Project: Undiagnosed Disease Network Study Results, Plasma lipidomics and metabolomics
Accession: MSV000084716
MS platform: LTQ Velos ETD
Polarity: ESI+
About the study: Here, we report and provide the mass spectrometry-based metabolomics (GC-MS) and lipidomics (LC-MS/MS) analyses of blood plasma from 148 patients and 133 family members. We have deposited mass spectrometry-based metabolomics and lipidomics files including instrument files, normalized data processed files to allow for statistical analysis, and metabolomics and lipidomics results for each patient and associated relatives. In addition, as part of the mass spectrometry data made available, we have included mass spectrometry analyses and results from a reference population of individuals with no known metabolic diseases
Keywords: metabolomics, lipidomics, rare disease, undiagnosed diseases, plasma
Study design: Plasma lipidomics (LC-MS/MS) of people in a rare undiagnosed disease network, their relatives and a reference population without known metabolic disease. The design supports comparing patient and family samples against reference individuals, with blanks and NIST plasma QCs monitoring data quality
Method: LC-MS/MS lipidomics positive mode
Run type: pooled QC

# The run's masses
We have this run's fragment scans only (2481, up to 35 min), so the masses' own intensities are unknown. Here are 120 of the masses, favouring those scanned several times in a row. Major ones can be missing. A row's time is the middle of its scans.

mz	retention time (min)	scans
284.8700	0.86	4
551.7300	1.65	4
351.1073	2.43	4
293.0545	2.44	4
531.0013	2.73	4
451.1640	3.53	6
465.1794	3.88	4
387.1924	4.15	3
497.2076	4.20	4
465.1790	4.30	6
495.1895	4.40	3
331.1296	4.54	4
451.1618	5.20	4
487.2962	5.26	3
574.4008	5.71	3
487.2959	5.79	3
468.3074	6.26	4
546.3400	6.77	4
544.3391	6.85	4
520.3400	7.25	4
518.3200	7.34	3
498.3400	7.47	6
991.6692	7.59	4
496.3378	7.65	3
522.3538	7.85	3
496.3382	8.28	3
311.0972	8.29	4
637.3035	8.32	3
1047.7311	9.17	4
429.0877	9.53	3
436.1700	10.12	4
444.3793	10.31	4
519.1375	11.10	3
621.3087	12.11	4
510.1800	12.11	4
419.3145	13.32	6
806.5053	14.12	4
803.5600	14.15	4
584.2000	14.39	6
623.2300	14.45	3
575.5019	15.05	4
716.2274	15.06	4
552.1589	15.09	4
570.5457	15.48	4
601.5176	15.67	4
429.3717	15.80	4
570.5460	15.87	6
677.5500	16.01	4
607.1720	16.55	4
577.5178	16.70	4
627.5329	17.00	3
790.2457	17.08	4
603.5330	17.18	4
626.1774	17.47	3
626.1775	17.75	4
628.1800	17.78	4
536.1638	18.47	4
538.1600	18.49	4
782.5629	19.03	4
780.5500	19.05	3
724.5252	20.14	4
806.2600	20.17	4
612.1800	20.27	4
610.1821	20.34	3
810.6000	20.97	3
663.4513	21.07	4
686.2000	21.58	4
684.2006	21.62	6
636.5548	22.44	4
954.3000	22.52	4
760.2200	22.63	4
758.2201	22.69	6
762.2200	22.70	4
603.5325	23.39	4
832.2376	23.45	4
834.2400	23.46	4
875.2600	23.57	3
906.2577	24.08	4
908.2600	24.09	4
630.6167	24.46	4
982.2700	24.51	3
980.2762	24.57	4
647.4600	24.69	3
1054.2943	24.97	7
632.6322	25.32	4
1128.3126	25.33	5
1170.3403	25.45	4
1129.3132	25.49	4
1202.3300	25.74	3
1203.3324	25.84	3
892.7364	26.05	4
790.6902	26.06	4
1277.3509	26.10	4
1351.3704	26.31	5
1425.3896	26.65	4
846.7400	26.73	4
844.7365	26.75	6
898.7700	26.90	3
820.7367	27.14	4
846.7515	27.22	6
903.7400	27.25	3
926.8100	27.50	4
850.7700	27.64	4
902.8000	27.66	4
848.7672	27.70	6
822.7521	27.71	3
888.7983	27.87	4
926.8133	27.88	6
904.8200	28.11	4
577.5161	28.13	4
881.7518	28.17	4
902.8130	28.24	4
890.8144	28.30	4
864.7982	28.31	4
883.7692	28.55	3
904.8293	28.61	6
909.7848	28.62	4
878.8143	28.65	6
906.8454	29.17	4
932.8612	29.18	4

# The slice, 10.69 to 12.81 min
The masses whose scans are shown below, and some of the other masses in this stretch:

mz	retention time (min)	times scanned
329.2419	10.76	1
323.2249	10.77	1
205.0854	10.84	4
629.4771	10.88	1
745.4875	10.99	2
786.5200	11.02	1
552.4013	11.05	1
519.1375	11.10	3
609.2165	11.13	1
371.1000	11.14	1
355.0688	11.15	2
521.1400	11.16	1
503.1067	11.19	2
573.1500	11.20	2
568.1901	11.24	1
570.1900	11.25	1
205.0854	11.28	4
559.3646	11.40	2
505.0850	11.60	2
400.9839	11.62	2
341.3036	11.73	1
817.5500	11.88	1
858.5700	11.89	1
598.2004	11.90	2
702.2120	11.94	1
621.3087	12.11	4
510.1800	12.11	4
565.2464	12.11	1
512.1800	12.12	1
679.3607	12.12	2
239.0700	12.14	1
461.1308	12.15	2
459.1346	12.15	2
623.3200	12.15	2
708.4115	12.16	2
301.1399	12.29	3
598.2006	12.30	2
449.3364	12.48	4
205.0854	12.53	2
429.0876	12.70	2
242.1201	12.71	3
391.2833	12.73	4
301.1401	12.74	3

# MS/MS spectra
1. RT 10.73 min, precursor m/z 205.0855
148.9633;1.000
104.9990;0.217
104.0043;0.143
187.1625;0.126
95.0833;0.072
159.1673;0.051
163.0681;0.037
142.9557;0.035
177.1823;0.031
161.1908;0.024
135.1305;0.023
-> Tentative composition C12H13O3+. This scan alone may not settle the call. Some main peaks are unassigned, so the spectrum may be mixed.

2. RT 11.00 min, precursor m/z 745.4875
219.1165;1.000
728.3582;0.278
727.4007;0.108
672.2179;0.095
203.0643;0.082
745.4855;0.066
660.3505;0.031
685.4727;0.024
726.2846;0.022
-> C44H65N4O6+; most likely C44H61N3O6 as [M+NH4]+. No structure assigned. This ion alone may not settle the call. Confidence 0.72.
Assigned peaks:
- 219.1165 = C17H15+
- 745.4855 = C44H65N4O6+ (precursor)

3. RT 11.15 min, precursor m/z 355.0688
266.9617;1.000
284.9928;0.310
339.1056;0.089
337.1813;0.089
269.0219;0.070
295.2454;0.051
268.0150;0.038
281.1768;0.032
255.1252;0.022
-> Likely siloxane background ion. This scan alone may not settle the call. Confidence 0.93.

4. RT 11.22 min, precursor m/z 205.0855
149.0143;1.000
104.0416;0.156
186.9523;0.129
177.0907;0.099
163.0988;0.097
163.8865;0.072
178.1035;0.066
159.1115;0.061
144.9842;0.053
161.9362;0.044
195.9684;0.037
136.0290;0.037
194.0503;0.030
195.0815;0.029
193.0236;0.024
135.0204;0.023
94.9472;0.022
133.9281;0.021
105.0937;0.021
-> Ion formula C12H13O3+; adduct and structure open. This scan alone may not settle the call. Some main peaks are unassigned, so the spectrum may be mixed.

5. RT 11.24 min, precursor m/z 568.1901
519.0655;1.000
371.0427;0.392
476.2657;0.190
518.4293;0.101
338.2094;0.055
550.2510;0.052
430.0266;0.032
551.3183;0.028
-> Likely siloxane background ion. This scan alone may not settle the call. Confidence 0.93.

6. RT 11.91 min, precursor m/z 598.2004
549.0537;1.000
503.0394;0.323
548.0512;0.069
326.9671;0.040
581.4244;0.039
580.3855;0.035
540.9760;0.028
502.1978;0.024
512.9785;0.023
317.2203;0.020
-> Likely siloxane background ion. This scan alone may not settle the call. Confidence 0.93.

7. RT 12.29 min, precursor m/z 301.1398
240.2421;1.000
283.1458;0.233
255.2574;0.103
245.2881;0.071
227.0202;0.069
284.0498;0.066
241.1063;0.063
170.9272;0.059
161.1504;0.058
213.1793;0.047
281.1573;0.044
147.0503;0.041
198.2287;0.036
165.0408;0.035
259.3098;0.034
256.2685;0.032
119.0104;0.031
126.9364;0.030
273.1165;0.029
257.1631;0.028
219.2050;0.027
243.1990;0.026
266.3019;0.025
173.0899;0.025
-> Ion formula C16H22NaO4+; adduct and structure open. This ion alone may not settle the call.

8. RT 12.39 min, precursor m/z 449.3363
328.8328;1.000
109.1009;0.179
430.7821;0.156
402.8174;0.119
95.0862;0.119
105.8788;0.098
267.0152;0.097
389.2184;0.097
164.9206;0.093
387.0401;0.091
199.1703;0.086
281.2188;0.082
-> Tentative composition C26H45N2O4+. This scan alone may not settle the call.

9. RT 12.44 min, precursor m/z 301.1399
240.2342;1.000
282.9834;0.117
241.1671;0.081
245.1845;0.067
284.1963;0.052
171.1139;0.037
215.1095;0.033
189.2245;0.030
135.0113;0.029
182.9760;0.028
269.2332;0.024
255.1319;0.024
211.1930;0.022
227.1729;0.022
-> Tentative composition C16H22NaO4+. This scan alone may not settle the call.

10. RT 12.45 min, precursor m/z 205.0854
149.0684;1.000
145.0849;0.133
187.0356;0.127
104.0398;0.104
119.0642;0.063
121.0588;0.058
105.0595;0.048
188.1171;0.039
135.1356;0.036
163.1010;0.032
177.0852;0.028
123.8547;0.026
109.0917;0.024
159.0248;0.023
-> Tentative composition C12H13O3+. This scan alone may not settle the call. Some main peaks are unassigned, so the spectrum may be mixed.

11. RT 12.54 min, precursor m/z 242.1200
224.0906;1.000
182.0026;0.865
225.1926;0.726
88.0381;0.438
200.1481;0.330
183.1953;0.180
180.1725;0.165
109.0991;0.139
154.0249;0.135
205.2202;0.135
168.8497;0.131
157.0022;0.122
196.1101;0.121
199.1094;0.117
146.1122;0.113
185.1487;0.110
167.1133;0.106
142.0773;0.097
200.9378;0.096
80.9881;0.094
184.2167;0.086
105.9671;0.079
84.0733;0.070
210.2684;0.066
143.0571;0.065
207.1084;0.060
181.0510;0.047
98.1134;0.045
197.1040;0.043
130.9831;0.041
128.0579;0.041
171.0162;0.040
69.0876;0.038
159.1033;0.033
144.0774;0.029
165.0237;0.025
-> Tentative composition C12H20NO2S+. This scan alone may not settle the call. Some main peaks are unassigned, so the spectrum may be mixed.

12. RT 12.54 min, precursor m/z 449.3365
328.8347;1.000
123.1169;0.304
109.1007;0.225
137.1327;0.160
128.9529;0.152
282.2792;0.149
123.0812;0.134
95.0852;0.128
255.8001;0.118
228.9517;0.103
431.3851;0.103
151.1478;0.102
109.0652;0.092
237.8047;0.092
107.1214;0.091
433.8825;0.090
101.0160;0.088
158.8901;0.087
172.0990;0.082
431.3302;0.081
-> Tentative composition C26H45N2O4+. This scan alone may not settle the call.

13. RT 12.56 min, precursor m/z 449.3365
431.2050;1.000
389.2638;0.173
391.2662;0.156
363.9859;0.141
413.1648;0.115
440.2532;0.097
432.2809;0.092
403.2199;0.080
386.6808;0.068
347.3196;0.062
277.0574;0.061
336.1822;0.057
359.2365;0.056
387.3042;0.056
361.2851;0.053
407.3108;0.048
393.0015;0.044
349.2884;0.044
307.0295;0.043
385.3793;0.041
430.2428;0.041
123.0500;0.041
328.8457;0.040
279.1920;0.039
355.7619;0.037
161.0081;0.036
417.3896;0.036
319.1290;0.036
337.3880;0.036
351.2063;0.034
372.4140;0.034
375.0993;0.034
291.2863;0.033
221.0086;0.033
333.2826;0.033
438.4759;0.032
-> Tentative composition C26H45N2O4+. This scan alone may not settle the call. Some main peaks are unassigned, so the spectrum may be mixed.

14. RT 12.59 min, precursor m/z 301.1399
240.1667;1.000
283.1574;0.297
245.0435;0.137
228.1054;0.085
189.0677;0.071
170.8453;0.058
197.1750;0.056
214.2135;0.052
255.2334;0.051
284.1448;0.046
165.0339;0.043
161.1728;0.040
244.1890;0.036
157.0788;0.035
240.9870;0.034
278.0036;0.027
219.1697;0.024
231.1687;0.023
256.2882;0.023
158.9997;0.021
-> Tentative composition C16H22NaO4+. This scan alone may not settle the call.

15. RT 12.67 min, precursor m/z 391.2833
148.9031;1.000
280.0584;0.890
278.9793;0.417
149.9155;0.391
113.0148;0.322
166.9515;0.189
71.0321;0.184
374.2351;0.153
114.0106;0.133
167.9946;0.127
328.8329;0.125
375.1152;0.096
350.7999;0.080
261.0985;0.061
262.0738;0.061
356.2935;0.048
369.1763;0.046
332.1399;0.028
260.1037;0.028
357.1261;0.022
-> Tentative composition C24H39O4+. This scan alone may not settle the call. Some main peaks are unassigned, so the spectrum may be mixed.

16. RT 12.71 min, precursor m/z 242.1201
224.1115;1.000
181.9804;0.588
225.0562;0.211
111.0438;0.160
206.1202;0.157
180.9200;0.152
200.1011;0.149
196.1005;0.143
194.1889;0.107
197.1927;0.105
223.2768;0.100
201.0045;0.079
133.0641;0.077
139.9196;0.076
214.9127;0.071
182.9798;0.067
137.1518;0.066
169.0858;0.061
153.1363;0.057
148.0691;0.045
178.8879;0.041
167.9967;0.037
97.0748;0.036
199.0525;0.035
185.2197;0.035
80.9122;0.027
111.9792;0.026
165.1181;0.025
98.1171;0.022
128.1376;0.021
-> Tentative composition C12H20NO2S+. This scan alone may not settle the call.

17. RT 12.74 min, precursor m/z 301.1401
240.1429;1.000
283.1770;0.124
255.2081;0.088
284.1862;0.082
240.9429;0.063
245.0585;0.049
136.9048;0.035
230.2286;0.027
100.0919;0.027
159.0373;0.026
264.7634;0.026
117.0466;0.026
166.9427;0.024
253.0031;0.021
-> Ion formula C16H22NaO4+; adduct and structure open. This ion alone may not settle the call.

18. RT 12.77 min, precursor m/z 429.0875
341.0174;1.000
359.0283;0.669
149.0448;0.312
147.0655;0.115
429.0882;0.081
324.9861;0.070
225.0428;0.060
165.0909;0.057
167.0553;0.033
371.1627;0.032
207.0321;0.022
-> Likely siloxane background ion. Confidence 0.95.

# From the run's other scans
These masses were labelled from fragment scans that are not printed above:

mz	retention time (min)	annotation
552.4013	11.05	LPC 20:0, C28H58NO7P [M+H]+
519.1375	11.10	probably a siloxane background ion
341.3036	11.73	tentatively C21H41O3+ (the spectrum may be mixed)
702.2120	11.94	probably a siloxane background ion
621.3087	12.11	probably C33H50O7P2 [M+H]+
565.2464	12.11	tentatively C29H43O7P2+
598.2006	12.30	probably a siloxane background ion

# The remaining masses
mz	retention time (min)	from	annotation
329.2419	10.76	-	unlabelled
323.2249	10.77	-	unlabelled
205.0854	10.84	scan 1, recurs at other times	tentatively C12H13O3+ (the spectrum may be mixed) (perhaps background, or a peak's tail)
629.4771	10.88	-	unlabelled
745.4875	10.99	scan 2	probably C44H61N3O6 [M+NH4]+
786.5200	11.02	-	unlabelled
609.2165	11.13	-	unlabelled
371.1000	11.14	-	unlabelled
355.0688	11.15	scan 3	probably a siloxane background ion
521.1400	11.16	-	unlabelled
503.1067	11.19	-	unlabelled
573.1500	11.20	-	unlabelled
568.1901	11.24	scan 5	probably a siloxane background ion
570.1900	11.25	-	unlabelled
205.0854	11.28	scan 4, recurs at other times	probably C12H13O3+ (the spectrum may be mixed) (perhaps background, or a peak's tail)
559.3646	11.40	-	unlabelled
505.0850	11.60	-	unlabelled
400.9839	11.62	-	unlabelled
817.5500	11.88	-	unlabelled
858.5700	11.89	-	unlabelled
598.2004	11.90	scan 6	probably a siloxane background ion
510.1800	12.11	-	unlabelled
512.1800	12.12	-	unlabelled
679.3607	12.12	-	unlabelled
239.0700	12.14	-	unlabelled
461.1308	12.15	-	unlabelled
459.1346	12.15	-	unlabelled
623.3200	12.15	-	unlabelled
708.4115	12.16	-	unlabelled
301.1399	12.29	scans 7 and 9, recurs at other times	probably C16H22NaO4+ (perhaps background, or a peak's tail)
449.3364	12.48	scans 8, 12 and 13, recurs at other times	tentatively C26H45N2O4+ (perhaps background, or a peak's tail)
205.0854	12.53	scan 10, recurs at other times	tentatively C12H13O3+ (the spectrum may be mixed) (perhaps background, or a peak's tail)
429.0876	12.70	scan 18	probably a siloxane background ion
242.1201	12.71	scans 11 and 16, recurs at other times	tentatively C12H20NO2S+ (the spectrum may be mixed) (perhaps background, or a peak's tail)
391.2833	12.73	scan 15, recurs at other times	tentatively C24H39O4+ (the spectrum may be mixed) (perhaps background, or a peak's tail)
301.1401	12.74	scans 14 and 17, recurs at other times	tentatively C16H22NaO4+ (perhaps background, or a peak's tail)